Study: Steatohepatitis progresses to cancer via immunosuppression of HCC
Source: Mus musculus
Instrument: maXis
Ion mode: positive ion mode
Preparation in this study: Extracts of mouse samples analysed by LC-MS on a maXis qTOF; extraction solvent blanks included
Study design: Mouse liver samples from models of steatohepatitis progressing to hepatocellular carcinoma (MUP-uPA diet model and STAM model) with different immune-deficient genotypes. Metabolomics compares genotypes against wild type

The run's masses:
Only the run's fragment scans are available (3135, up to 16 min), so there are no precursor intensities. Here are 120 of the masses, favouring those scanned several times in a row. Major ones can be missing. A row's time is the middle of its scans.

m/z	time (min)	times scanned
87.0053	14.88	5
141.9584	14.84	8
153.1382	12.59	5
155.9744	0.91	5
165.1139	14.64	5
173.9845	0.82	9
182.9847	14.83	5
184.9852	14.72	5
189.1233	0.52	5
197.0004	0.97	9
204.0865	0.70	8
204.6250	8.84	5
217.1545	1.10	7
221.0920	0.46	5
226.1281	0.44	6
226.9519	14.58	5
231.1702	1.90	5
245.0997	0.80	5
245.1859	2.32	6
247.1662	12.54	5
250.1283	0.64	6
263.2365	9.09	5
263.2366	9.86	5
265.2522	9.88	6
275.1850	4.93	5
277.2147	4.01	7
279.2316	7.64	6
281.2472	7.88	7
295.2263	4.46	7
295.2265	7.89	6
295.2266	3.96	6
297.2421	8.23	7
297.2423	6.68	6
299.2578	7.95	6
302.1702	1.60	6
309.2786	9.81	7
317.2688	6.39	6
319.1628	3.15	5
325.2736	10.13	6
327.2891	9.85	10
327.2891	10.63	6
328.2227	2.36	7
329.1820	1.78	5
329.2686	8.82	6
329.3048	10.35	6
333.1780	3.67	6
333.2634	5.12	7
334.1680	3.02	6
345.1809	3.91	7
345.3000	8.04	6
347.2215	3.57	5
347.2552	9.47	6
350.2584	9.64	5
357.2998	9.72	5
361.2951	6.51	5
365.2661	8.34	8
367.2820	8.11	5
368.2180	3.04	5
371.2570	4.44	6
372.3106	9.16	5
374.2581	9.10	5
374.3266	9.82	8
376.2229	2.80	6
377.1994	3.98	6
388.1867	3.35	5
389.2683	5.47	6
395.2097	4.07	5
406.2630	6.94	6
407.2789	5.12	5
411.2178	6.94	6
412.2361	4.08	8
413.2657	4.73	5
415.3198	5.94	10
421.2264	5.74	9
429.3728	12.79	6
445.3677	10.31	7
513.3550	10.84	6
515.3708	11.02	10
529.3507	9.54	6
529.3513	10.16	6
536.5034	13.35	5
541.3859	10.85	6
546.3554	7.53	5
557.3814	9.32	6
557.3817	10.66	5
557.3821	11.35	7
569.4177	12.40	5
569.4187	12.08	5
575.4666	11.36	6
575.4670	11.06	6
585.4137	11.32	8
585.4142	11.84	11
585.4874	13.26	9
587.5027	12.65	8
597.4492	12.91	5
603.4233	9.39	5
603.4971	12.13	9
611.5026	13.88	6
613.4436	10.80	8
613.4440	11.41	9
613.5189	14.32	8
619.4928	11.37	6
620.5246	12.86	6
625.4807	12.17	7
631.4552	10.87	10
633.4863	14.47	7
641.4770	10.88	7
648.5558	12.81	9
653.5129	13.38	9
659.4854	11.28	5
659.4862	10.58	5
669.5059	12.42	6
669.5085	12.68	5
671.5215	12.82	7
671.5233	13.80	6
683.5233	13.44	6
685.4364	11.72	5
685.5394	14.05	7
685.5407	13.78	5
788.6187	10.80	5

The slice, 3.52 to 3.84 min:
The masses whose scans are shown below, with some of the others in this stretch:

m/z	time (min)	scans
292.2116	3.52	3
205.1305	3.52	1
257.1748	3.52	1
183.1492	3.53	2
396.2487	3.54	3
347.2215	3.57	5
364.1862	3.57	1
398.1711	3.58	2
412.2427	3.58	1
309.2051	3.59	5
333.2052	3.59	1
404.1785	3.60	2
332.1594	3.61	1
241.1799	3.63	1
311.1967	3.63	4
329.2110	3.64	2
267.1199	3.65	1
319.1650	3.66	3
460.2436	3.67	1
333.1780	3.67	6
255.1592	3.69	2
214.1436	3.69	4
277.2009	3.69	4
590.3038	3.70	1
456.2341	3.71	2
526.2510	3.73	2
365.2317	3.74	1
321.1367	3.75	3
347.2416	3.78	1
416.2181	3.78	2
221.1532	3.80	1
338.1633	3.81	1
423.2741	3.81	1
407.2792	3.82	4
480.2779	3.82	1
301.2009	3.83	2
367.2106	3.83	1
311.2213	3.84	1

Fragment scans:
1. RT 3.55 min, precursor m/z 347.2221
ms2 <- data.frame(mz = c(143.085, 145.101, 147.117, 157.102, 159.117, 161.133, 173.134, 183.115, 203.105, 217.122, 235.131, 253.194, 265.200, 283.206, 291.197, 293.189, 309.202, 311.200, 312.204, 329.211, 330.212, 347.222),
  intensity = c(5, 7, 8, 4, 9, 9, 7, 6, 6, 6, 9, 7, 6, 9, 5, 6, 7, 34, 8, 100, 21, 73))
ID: Composition C21H31O4+; not identified further. (p = 1.00).
Possible structures (probability):
- 10% Tetrahydrocortisone, CC12CCC(O)CC1CCC1C2C(=O)CC2(C)C1CCC2(O)C(=O)CO as [M+H-H2O]+
- 8% 2beta,21-Dihydroxypregn-4-ene-3,20-dione, CC12CC(O)C(=O)C=C1CCC1C2CCC2(C)C(C(=O)CO)CCC12 as [M+H]+
- 5% Corticosterone, CC12CCC(=O)C=C1CCC1C2C(O)CC2(C)C(C(=O)CO)CCC12 as [M+H]+
- 77% not listed
Annotated peaks:
- 143.085 C11H11+
- 145.101 C11H13+
- 147.117 C11H15+
- 157.102 C12H13+ (loss of C9H18O4)
- 159.117 C12H15+ (loss of C9H16O4)
- 161.133 C12H17+ (loss of C9H14O4)
- 217.122 C14H17O2+ (loss of C7H14O2)
- 253.194 C19H25+ (loss of C2H6O4)
- 283.206 C20H27O+ (loss of CH2O2 + H2O)
- 291.197 C18H27O3+ (loss of C3H4O)
- 293.189 C21H25O+ (loss of 3 H2O)
- 311.200 C21H27O2+ (loss of 2 H2O)
- 329.211 C21H29O3+ (loss of H2O)
- 347.222 C21H31O4+ precursor

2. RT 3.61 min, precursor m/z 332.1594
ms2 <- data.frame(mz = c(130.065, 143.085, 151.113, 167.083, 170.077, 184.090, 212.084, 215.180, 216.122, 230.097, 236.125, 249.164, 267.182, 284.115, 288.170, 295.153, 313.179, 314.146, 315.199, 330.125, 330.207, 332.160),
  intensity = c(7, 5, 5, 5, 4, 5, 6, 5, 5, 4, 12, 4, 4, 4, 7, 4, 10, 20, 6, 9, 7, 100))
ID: Mass differences fit CO2 to 288.170. Small ions: 143.085 C11H11+, 130.065 C9H8N+. Often a marker: 130.065 (indole methylene); isomers are possible.

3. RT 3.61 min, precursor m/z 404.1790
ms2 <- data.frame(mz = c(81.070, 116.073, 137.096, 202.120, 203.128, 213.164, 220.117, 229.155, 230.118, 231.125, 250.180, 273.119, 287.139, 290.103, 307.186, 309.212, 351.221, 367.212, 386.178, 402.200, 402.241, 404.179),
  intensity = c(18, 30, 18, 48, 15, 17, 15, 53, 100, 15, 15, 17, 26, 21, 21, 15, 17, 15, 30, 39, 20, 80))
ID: Small ions: 81.070 C6H9+.

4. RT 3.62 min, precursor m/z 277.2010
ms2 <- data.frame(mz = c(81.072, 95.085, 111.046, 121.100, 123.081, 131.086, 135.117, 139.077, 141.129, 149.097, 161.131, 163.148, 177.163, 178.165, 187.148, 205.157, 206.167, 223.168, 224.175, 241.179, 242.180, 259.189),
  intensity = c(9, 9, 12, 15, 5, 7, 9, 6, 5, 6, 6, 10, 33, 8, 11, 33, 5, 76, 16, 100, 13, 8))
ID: Ion C14H29O5+, likely [M+H]+ of C14H28O5; structure open. (p = 0.79).
Annotated peaks:
- 95.085 C7H11+
- 123.081 C8H11O+
- 131.086 C10H11+
- 135.117 C10H15+
- 149.097 C10H13O+
- 163.148 C12H19+
- 177.163 C13H21+
- 187.148 C14H19+
- 223.168 C14H23O2+ (loss of 3 H2O)
- 241.179 C14H25O3+ (loss of 2 H2O)
- 259.189 C14H27O4+ (loss of H2O)

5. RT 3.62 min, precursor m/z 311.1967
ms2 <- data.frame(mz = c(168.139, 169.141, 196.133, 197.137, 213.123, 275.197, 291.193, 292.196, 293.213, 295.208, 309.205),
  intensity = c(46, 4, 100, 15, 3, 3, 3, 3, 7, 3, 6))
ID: Ion C16H27N2O4+, likely [M+H]+ of C16H26N2O4; structure open. (p = 0.79). Likely class: Carboxylic acids and derivatives.
Possible structures for C16H26N2O4 [M+H]+ (probability):
- 13% CC(C)(C)CC(=O)N1CCCC1C(=O)N1CCC(C(=O)O)C1
- 6% CCCCCC(=O)N1CCCC1C(=O)N1CCCC1C(=O)O (in silico)
- 81% not listed
Annotated peaks:
- 168.139 C10H18NO+ (loss of C6H9NO3)
- 196.133 C11H18NO2+ (loss of C5H9NO2)

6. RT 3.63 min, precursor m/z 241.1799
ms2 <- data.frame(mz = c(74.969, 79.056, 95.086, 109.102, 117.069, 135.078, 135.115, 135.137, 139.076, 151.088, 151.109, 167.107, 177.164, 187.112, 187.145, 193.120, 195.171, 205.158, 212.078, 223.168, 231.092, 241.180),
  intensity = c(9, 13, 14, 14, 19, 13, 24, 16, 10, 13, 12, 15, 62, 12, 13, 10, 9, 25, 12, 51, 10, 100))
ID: Elutes with scan 4, and the two masses fit one molecule, C14H28O5, as [M+H]+ there and [M+H-2H2O]+ here. That would make the ion C14H25O3+.

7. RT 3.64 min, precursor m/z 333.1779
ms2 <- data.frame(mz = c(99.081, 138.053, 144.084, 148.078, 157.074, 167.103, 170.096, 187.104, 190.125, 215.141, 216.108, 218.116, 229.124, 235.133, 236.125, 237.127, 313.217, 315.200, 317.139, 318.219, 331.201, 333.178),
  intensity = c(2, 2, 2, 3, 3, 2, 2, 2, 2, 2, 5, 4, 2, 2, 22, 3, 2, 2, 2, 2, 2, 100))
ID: Elutes with scan 5, and the two masses fit one molecule, C16H26N2O4, as [M+H]+ there and [M+Na]+ here. So this ion is probably C16H26N2NaO4+.
Annotated peaks:
- 99.081 C6H11O+
- 138.053 C5H9NNaO2+ (loss of C11H17NO2)
- 157.074 C8H10N2Na+ (loss of C8H16O4)
- 167.103 C5H15N2O4+ (loss of C11H11Na)
- 170.096 C12H12N+
- 187.104 C6H16N2NaO3+ (loss of C10H10O)
- 215.141 C13H20NaO+ (loss of C3H6N2O3)
- 218.116 C11H17NNaO2+ (loss of C5H9NO2)
- 229.124 C15H17O2+
- 235.133 C14H19O3+ (loss of C2H7N2NaO)
- 236.125 C11H19NNaO3+ (loss of C5H7NO)
- 333.178 C16H26N2NaO4+ precursor

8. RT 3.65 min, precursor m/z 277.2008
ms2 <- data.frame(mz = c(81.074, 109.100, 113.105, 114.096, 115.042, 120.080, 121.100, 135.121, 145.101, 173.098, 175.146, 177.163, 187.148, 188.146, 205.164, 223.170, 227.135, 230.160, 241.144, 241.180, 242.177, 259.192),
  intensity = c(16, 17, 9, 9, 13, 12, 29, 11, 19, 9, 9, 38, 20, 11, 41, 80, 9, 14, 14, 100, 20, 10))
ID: Mass differences fit 2 H2O to 241.180, 3 H2O to 223.170. Small ions: 120.080 C8H10N+.

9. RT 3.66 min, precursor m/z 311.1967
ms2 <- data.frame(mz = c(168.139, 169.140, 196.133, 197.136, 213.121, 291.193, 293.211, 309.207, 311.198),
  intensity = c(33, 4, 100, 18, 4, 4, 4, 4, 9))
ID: Ion C16H27N2O4+, likely [M+H]+ of C16H26N2O4; structure open. (p = 0.82).
Possible structures for C16H26N2O4 [M+H]+ (probability):
- 13% CC(C)(C)CC(=O)N1CCCC1C(=O)N1CCC(C(=O)O)C1
- 6% CCCCCC(=O)N1CCCC1C(=O)N1CCCC1C(=O)O (in silico)
- 81% not listed
Annotated peaks:
- 168.139 C10H18NO+ (loss of C6H9NO3)
- 196.133 C11H18NO2+ (loss of C5H9NO2)
- 311.198 C16H27N2O4+ precursor

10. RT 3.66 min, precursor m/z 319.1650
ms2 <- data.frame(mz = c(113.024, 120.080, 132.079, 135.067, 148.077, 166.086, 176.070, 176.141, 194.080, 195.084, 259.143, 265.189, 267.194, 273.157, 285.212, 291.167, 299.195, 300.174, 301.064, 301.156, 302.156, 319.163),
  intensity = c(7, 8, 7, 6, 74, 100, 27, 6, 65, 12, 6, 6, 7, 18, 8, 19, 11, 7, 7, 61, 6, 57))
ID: Mass differences fit H2O to 301.156. Small ions: 120.080 C8H10N+, 113.024 C5H5O3+.

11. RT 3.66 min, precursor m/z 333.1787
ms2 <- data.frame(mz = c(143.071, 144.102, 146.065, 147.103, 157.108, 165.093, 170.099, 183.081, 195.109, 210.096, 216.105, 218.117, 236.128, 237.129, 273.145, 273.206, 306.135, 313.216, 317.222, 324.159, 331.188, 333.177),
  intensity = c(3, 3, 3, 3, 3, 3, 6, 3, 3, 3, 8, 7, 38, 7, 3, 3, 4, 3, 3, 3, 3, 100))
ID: Comes out with scan 5, and the two masses fit one molecule, C16H26N2O4, as [M+H]+ there and [M+Na]+ here. That would make the ion C16H26N2NaO4+.
Annotated peaks:
- 143.071 C7H11O3+ (loss of C9H15N2NaO)
- 144.102 C7H14NO2+ (loss of C9H12NNaO2)
- 147.103 C7H15O3+ (loss of C9H11N2NaO)
- 183.081 C13H11O+
- 218.117 C13H16NO2+
- 236.128 C13H18NO3+ (loss of C3H8NNaO)
- 273.145 C15H22NaO3+ (loss of CH4N2O)
- 333.177 C16H26N2NaO4+ precursor

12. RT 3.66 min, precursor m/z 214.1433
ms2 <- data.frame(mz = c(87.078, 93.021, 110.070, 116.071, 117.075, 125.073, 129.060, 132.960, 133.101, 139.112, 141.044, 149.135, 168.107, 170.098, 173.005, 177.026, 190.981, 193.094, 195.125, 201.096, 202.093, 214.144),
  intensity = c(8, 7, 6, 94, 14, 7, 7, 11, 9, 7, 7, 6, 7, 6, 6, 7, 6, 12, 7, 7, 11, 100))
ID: Ion C11H20NO3+, likely [M+H]+ of C11H19NO3; structure open. (p = 0.83). Likely class: Carboxylic acids and derivatives.
Annotated peaks:
- 116.071 C5H10NO2+ (loss of C6H10O)
- 133.101 C10H13+
- 139.112 C9H15O+ (loss of C2H5NO2)
- 214.144 C11H20NO3+ precursor

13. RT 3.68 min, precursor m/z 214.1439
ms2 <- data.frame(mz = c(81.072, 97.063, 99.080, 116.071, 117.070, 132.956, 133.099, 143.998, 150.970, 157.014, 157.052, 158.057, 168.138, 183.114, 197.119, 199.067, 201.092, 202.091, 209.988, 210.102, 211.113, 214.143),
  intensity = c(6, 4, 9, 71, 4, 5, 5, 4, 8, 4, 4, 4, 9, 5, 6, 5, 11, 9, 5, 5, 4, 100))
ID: Ion C11H20NO3+, likely [M+H]+ of C11H19NO3; structure open. (p = 0.82). Likely class: Carboxylic acids and derivatives.
Annotated peaks:
- 99.080 C6H11O+ (loss of C5H9NO2)
- 116.071 C5H10NO2+ (loss of C6H10O)
- 117.070 C9H9+
- 168.138 C10H18NO+ (loss of CH2O2)
- 214.143 C11H20NO3+ precursor

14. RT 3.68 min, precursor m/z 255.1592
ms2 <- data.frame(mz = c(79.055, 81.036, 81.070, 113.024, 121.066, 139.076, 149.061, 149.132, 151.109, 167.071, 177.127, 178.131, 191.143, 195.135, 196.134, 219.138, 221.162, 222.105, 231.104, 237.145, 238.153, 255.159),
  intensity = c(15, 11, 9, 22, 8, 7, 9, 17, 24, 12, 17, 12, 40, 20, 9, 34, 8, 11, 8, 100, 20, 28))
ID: Ion formula probably C14H23O4+.

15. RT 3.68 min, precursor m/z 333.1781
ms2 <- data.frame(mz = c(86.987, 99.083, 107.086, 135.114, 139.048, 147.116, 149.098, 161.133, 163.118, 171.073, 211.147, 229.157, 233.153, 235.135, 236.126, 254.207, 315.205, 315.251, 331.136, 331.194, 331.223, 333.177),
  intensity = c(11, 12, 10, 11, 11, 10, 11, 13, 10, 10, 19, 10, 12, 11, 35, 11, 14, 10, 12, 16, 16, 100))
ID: Comes out with scan 5, and together they fit one molecule, C16H26N2O4, as [M+H]+ there and [M+Na]+ here. The ion is then C16H26N2NaO4+.

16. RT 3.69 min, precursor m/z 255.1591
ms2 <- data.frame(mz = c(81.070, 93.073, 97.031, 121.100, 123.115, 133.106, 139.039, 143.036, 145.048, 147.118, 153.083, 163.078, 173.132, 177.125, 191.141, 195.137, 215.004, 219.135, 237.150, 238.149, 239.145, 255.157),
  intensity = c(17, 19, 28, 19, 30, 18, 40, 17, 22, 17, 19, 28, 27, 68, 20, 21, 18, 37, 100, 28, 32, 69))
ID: Small ions: 147.118 C11H15+, 81.070 C6H9+.

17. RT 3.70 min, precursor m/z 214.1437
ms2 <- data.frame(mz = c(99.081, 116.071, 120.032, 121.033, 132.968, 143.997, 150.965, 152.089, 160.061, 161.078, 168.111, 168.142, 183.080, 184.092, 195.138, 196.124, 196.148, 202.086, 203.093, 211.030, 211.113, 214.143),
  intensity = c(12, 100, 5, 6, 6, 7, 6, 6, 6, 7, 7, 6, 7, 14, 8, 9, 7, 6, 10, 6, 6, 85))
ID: Ion C11H20NO3+, likely [M+H]+ of C11H19NO3; structure open. (p = 0.80). Likely class: Carboxylic acids and derivatives.
Possible structures for C11H19NO3 [M+H]+ (probability):
- 10% 2-(hexanoylamino)pent-4-enoic acid, C=CCC(NC(=O)CCCCC)C(=O)O
- 90% not listed
Annotated peaks:
- 99.081 C6H11O+ (loss of C5H9NO2)
- 116.071 C5H10NO2+ (loss of C6H10O)
- 214.143 C11H20NO3+ precursor

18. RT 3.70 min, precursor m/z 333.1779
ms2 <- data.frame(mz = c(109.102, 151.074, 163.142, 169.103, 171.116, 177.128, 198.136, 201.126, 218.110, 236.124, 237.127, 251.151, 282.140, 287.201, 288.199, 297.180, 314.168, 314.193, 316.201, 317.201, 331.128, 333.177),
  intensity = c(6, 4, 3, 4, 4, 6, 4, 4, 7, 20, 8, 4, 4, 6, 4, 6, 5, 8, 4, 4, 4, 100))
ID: Elutes with scan 5, and together they fit one molecule, C16H26N2O4, as [M+H]+ there and [M+Na]+ here. The ion is then C16H26N2NaO4+.

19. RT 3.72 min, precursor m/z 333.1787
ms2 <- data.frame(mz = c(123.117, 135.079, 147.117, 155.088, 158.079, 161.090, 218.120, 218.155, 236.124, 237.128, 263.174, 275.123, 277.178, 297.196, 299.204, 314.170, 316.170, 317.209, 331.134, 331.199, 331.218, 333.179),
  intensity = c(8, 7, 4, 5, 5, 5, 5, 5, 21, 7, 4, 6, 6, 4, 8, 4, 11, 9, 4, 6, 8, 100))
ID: Elutes with scan 5, and together they fit one molecule, C16H26N2O4, as [M+H]+ there and [M+Na]+ here. So this ion is probably C16H26N2NaO4+.

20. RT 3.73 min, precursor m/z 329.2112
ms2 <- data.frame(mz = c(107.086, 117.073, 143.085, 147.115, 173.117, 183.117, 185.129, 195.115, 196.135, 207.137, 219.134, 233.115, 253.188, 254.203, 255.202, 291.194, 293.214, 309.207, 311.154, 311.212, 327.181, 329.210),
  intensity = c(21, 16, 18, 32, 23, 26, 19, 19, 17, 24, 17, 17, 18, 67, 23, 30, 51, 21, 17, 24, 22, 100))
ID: Composition C21H29O3+; not identified further.

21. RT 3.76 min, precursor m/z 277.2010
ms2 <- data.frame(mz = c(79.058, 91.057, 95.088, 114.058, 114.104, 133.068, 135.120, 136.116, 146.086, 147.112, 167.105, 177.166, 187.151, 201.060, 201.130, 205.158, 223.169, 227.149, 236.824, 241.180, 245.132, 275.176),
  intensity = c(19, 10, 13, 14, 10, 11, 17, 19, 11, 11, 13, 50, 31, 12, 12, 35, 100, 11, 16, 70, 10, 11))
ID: Ion formula probably C14H29O5+. Much of the strong signal is not assigned to this ion.

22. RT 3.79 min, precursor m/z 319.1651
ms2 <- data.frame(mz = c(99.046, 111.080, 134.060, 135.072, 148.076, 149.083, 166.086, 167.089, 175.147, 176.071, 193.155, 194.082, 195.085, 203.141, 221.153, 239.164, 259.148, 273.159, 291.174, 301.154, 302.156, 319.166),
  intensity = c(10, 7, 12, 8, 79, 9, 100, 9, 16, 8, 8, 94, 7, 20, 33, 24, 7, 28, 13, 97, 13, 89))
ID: Ion C17H23N2O4+, likely [M+H]+ of C17H22N2O4; structure open. (p = 0.91).
Annotated peaks:
- 111.080 C7H11O+
- 134.060 C8H8NO+ (loss of C9H15NO3)
- 148.076 C9H10NO+ (loss of C8H13NO3)
- 166.086 C9H12NO2+ (loss of C8H11NO2)
- 175.147 C13H19+ (loss of C4H4N2O4)
- 176.071 C10H10NO2+ (loss of C7H13NO2)
- 194.082 C10H12NO3+ (loss of C7H11NO)
- 221.153 C14H21O2+ (loss of C3H2N2O2)
- 273.159 C16H21N2O2+ (loss of CH2O2)
- 301.154 C17H21N2O3+ (loss of H2O)
- 319.166 C17H23N2O4+ precursor

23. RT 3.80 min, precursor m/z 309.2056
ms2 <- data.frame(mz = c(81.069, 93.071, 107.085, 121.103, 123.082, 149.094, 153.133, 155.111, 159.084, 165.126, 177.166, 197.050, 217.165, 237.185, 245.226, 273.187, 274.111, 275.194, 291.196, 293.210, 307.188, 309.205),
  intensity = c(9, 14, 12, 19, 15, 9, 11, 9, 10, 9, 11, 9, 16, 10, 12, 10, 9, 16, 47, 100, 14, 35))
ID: Composition C18H29O4+; not identified further.

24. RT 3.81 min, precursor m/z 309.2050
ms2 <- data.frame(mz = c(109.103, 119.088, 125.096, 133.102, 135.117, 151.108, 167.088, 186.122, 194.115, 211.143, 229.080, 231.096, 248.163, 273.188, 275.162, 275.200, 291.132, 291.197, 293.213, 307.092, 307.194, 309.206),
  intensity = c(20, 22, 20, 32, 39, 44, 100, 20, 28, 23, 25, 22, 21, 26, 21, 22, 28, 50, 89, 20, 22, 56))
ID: Small ions: 135.117 C10H15+, 133.102 C10H13+, 125.096 C8H13O+.

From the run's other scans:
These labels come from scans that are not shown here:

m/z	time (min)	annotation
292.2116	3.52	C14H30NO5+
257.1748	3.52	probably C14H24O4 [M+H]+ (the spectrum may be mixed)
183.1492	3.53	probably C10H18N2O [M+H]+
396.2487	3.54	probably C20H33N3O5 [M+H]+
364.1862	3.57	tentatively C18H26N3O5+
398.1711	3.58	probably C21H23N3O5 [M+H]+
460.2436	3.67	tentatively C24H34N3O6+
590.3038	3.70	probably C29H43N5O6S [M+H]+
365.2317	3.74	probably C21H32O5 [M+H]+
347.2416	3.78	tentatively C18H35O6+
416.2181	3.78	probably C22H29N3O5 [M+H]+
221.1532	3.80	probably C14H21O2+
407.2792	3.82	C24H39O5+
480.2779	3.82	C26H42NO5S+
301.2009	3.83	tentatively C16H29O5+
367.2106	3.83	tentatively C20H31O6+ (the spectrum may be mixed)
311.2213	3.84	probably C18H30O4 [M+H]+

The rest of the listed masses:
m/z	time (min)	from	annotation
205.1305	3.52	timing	probably [M+Na]+ of the molecule that gives 183.1492 (C10H18N2O)
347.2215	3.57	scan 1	C21H31O4+
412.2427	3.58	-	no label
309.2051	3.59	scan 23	probably C18H29O4+
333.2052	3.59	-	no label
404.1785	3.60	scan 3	no label
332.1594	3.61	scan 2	no label
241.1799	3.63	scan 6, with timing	probably [M+H-2H2O]+ of the molecule that gives 277.2009 (C14H28O5)
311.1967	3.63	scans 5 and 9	probably C16H26N2O4 [M+H]+
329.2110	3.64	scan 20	probably C21H29O3+
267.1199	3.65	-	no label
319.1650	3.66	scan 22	probably C17H22N2O4 [M+H]+
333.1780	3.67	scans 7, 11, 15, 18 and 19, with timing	probably [M+Na]+ of the molecule that gives 311.1967 (C16H26N2O4)
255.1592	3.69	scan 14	tentatively C14H23O4+
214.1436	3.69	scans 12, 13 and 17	probably C11H19NO3 [M+H]+
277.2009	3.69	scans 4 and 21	probably C14H28O5 [M+H]+
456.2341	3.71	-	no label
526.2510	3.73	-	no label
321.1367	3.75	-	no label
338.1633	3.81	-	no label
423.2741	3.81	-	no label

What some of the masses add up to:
- At 3.53 min, 2 masses probably come from one molecule, C10H18N2O: 183.1492 [M+H]+ and 205.1305 [M+Na]+.
- At 3.63 min, 2 masses probably come from one molecule, C16H26N2O4: 311.1967 [M+H]+ and 333.1780 [M+Na]+.
- At 3.69 min, 2 masses probably come from one molecule, C14H28O5: 277.2009 [M+H]+ and 241.1799 [M+H-2H2O]+.